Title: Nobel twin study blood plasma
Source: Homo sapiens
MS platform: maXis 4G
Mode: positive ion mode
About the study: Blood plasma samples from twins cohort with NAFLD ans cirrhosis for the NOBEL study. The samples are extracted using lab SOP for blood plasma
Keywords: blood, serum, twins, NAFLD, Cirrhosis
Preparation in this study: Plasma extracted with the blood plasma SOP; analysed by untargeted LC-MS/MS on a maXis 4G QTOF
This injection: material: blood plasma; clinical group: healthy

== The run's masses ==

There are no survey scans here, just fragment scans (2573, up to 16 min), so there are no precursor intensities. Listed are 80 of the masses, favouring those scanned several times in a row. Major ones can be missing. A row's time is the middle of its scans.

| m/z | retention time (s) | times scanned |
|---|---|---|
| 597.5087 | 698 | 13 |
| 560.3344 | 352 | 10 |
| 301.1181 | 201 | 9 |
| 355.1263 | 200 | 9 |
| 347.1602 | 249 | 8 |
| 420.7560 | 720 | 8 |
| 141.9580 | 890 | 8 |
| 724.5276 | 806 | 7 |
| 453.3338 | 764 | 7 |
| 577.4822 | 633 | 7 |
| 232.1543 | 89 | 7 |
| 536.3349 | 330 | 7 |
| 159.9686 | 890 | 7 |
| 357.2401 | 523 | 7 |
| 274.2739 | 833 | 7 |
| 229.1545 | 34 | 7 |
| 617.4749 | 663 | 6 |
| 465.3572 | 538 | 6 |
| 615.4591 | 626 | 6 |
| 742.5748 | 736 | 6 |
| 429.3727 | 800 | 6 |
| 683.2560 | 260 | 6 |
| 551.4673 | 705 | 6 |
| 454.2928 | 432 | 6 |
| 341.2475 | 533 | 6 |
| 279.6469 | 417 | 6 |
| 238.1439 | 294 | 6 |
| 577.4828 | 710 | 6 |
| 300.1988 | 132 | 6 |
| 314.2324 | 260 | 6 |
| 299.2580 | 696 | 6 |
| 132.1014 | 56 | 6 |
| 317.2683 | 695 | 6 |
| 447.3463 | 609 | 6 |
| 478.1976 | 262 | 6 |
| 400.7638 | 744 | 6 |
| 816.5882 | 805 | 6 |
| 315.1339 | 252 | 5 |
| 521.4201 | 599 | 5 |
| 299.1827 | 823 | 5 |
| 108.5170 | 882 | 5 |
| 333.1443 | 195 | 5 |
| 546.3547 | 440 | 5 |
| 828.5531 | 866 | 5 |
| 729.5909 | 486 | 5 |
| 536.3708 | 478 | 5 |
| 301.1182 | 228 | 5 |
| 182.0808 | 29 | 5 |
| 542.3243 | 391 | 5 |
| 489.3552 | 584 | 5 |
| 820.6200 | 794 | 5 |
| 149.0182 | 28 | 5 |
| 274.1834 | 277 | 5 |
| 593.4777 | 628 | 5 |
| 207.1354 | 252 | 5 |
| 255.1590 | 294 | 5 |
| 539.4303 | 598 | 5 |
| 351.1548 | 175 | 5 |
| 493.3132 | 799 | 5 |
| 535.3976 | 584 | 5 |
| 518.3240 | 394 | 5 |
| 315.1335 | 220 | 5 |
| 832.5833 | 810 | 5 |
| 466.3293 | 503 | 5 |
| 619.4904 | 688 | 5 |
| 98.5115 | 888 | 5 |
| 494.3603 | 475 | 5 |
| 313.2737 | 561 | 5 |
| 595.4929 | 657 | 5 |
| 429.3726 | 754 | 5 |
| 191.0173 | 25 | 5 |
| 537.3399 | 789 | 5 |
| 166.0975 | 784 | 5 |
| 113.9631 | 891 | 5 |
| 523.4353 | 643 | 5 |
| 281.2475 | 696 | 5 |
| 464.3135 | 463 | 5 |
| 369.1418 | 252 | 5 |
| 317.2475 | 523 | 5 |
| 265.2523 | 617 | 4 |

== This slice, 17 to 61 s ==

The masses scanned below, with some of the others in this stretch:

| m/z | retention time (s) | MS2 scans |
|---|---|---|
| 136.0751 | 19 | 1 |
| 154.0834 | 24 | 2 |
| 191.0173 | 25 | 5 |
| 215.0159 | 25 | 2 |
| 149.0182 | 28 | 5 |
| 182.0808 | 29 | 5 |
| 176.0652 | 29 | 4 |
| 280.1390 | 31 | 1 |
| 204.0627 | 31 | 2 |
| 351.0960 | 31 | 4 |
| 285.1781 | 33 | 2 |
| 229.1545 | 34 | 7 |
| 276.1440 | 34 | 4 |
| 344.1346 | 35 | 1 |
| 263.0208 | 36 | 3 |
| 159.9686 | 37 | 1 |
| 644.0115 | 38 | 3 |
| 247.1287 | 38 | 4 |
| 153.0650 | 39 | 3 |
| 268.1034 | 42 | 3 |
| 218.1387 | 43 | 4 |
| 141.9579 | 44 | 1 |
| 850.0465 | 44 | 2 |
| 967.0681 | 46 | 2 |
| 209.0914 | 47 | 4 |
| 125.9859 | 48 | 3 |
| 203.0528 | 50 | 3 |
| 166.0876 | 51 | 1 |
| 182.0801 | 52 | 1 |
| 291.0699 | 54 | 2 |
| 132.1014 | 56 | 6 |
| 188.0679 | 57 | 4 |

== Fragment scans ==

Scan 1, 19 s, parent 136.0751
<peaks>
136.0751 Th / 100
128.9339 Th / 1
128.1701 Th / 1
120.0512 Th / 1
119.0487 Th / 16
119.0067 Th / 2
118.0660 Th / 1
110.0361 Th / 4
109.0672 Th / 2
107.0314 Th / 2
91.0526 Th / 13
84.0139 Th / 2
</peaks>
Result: Losses from the precursor: NH3 to 119.0487, CH3NO to 91.0526. Composition C8H10NO+; not identified further. A better scan would help confirm this.

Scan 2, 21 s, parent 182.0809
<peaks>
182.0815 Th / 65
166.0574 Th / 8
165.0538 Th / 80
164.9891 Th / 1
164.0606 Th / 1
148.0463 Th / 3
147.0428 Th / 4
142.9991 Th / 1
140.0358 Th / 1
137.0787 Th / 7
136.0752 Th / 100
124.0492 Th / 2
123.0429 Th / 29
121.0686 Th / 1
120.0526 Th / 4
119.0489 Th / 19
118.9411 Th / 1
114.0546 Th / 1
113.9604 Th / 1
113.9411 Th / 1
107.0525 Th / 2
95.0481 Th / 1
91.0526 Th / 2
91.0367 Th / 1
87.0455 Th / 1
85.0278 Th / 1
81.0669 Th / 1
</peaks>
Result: Tyrosine, C9H11NO3, [M+H]+, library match (level 2). SMILES NC(Cc1ccc(O)cc1)C(=O)O. Class: Organic acids and derivatives > Carboxylic acids and derivatives.

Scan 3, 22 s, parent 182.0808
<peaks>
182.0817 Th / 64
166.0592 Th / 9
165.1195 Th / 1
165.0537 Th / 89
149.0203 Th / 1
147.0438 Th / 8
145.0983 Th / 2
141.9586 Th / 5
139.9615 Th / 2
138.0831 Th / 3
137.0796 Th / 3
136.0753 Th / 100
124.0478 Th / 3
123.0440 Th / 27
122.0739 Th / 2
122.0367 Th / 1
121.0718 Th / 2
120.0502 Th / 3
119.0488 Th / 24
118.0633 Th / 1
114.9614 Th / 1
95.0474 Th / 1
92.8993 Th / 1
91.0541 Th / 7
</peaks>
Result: Tyrosine, C9H11NO3, [M+H]+, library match (level 2). SMILES NC(Cc1ccc(O)cc1)C(=O)O. Belongs to Carboxylic acids and derivatives.

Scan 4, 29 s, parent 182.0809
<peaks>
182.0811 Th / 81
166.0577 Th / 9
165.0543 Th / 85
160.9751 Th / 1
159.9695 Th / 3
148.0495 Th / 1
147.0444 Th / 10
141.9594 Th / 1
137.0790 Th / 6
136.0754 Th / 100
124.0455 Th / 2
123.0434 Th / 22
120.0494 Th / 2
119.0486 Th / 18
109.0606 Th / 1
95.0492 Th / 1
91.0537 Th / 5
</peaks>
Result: [M+H]+, C9H11NO3, NC(Cc1ccc(O)cc1)C(=O)O, Tyrosine [level 2]. Belongs to Organic acids and derivatives / Carboxylic acids and derivatives.

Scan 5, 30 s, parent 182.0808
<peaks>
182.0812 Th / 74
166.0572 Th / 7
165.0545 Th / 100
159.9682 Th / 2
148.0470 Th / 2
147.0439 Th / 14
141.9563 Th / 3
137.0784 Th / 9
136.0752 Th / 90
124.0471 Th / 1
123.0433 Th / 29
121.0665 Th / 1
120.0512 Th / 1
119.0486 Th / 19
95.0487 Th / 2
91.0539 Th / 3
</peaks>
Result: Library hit: Tyrosine; C9H11NO3; [M+H]+; NC(Cc1ccc(O)cc1)C(=O)O. Belongs to Carboxylic acids and derivatives.

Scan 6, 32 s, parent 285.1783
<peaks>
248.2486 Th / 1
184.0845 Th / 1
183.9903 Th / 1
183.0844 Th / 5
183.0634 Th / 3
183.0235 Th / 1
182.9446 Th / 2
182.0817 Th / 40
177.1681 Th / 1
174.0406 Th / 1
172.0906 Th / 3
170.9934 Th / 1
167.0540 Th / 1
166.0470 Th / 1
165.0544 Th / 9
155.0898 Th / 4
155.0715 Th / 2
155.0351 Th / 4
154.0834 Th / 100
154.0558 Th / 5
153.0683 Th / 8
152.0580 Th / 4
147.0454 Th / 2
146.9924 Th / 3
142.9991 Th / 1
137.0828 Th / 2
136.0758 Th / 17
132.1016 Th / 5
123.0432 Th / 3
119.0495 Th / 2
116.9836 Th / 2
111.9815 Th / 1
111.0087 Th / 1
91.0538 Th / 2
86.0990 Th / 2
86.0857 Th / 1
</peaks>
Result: Composition C12H26N2NaO4+; not identified further. Estimated probability 0.95.

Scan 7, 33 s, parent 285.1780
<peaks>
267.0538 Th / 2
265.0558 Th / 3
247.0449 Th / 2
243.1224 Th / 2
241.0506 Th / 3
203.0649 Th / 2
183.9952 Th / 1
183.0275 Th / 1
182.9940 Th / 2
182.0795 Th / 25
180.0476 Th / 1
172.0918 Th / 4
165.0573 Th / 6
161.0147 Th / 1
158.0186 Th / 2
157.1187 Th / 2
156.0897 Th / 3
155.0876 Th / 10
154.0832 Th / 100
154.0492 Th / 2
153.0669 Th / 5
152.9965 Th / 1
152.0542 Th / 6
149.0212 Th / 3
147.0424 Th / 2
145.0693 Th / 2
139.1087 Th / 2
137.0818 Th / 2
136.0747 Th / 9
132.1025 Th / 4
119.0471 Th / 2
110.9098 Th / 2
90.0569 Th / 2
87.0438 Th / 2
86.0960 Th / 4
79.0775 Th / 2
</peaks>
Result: Composition C12H26N2NaO4+; not identified further. Estimated probability 0.95.

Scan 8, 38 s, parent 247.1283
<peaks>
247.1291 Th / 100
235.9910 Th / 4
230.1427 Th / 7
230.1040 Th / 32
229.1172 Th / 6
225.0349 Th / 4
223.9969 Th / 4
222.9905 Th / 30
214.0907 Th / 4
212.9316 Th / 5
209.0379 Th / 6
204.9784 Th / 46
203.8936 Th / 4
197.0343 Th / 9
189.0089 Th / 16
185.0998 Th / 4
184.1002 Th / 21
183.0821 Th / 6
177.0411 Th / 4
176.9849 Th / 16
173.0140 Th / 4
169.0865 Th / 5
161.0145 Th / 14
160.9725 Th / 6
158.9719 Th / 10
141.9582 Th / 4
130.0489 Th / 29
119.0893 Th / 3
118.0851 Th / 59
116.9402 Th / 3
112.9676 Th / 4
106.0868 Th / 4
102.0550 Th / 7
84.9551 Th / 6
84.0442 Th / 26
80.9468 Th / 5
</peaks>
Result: Losses from the precursor: H2O to 229.1172, C5H7NO3 to 118.0851. C10H19N2O5+; most likely C10H18N2O5 as [M+H]+. No structure assigned.

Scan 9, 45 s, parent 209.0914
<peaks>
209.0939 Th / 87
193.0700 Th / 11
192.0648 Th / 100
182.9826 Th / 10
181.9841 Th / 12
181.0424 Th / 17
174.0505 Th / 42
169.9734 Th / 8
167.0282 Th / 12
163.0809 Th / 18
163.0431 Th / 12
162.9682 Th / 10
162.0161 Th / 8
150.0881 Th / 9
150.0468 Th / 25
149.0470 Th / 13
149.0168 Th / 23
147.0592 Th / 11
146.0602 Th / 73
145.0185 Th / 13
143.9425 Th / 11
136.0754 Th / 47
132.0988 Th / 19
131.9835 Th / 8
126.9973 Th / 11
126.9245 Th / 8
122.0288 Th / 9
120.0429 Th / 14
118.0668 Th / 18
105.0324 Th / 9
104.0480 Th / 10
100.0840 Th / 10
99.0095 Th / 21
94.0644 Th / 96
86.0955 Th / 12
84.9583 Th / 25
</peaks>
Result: Losses from the precursor: NH3 to 192.0648. Fragments with one fitting formula: 136.0754 C8H10NO+, 94.0644 C6H8N+.

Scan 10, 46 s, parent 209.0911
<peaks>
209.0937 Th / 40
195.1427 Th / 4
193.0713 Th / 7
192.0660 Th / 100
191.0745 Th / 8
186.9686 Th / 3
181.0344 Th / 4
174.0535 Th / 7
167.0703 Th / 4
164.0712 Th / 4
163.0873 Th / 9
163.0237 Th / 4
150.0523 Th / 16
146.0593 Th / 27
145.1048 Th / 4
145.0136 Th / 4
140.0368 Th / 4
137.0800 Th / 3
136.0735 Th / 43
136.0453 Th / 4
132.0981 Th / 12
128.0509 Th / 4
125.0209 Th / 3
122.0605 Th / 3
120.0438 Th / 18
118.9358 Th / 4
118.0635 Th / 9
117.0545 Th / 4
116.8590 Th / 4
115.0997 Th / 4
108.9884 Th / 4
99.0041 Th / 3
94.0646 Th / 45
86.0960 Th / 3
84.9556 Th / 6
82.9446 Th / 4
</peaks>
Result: Composition C10H13N2O3+; not identified further. A better scan would help confirm this.

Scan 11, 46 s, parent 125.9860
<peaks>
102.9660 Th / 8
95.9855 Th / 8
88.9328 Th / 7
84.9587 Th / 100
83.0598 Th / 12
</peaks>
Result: Likely inorganic or metal-containing ion. Estimated probability 0.65.

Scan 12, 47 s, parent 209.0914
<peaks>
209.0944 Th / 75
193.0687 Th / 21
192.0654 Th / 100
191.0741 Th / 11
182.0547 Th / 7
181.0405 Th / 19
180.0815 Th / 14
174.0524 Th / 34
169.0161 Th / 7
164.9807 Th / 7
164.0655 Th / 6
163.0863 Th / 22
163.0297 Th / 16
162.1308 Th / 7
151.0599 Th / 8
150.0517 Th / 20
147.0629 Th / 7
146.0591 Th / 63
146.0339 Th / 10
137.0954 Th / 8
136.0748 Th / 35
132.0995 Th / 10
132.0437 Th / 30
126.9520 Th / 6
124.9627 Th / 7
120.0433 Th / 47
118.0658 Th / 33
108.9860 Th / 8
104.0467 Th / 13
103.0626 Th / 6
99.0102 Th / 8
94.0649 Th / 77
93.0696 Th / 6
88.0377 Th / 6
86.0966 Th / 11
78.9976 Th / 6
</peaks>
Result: Level 3: C10H12N2O3 | [M+H]+ | Kynurenine or isomer | Nc1ccccc1C(=O)CC(N)C(=O)O. Compound class: Organic oxygen compounds / Organooxygen compounds.

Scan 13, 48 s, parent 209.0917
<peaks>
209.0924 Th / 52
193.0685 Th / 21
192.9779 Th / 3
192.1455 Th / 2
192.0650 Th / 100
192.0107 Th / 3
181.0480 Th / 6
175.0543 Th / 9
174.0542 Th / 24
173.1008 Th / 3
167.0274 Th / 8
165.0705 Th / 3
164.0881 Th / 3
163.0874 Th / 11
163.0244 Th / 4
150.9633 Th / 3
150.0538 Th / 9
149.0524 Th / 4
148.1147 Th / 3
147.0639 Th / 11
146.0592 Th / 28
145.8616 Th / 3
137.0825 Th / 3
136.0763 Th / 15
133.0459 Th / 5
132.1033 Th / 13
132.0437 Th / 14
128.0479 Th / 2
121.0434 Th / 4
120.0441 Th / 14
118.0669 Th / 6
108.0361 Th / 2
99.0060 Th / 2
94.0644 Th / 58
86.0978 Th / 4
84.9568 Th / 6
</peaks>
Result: Kynurenine, Nc1ccccc1C(=O)CC(N)C(=O)O; C10H12N2O3, [M+H]+. No standard was run. Estimated probability 0.93. Likely class: Organooxygen compounds.
Candidates for C10H12N2O3 [M+H]+, with the chance of each: Kynurenine, Nc1ccccc1C(=O)CC(N)C(=O)O 0.93; not listed 0.07

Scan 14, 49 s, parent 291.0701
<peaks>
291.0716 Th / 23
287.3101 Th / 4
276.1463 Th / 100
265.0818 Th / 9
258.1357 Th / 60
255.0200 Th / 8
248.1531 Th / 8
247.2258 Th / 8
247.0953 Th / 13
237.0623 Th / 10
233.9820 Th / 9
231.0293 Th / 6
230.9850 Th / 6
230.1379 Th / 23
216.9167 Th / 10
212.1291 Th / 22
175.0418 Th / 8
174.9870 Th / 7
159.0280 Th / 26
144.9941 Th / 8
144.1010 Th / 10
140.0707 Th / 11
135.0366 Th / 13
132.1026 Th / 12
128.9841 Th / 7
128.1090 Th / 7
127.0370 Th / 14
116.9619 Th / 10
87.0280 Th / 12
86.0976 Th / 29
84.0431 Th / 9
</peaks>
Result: Losses from the precursor: C5H8O4 to 159.0280. Best ion formula, uncertain: C10H12N4NaO5+. Much of the strong signal is not assigned to this ion.

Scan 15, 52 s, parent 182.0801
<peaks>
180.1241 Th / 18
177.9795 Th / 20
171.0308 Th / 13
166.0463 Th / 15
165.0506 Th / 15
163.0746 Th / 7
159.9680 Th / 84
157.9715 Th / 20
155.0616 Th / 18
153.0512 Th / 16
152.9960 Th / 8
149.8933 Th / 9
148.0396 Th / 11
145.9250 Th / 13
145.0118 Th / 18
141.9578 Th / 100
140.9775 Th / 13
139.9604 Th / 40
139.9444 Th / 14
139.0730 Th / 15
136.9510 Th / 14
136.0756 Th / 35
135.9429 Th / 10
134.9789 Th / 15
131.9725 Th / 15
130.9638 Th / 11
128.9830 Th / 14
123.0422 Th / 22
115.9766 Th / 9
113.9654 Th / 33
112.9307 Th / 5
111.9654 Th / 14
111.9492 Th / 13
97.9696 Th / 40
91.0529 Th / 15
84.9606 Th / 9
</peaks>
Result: Losses from the precursor: HNCO to 139.0730. Fragments with one fitting formula: 136.0756 C8H10NO+.

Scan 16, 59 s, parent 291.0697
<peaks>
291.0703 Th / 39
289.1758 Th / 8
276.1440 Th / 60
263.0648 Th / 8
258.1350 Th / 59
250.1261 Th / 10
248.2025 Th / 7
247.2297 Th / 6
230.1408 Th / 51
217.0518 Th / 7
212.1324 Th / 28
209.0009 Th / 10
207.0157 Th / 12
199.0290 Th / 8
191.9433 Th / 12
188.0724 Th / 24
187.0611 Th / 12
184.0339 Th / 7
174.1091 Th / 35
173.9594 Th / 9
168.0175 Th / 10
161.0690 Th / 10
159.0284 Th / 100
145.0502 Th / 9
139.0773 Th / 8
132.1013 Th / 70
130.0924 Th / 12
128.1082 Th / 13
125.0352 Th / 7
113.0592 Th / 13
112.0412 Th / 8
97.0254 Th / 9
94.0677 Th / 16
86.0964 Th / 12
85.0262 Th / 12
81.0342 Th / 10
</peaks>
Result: Best ion formula, uncertain: C10H12N4NaO5+. A better scan would help confirm this. Much of the strong signal is not assigned to this ion.

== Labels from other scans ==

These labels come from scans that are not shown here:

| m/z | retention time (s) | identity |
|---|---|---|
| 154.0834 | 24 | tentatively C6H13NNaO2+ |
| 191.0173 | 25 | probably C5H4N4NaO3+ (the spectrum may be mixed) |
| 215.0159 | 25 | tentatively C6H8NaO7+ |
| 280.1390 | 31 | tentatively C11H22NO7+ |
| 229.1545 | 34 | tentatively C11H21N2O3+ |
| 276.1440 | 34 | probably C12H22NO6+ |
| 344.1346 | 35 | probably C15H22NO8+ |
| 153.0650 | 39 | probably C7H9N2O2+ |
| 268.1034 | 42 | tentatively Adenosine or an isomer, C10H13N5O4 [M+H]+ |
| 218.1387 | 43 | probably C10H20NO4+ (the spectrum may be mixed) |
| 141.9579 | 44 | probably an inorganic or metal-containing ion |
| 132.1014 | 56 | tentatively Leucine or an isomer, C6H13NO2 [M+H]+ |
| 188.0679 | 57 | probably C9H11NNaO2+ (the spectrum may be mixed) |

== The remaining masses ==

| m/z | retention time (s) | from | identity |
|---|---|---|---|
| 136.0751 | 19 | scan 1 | probably C8H10NO+ |
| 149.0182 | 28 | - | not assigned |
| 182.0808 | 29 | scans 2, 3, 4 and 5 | putatively Tyrosine, C9H11NO3 [M+H]+ |
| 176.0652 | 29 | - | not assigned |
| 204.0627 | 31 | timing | probably [M+Na]+ of the molecule that gives 182.0808 (putatively Tyrosine) |
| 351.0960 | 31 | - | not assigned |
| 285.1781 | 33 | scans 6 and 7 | C12H26N2NaO4+ |
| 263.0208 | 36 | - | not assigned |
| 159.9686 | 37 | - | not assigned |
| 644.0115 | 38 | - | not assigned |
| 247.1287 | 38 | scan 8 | probably C10H18N2O5 [M+H]+ |
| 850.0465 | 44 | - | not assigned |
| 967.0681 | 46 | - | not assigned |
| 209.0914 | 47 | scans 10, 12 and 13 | Kynurenine, C10H12N2O3 [M+H]+ |
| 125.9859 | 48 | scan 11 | probably an inorganic or metal-containing ion |
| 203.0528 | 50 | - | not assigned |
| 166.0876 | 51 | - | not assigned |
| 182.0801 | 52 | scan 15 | not assigned |
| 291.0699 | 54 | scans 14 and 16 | tentatively C10H12N4NaO5+ (the spectrum may be mixed) |

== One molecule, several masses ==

- At 29 s, 2 masses probably come from one molecule, putatively Tyrosine (C9H11NO3): 182.0808 [M+H]+ and 204.0627 [M+Na]+.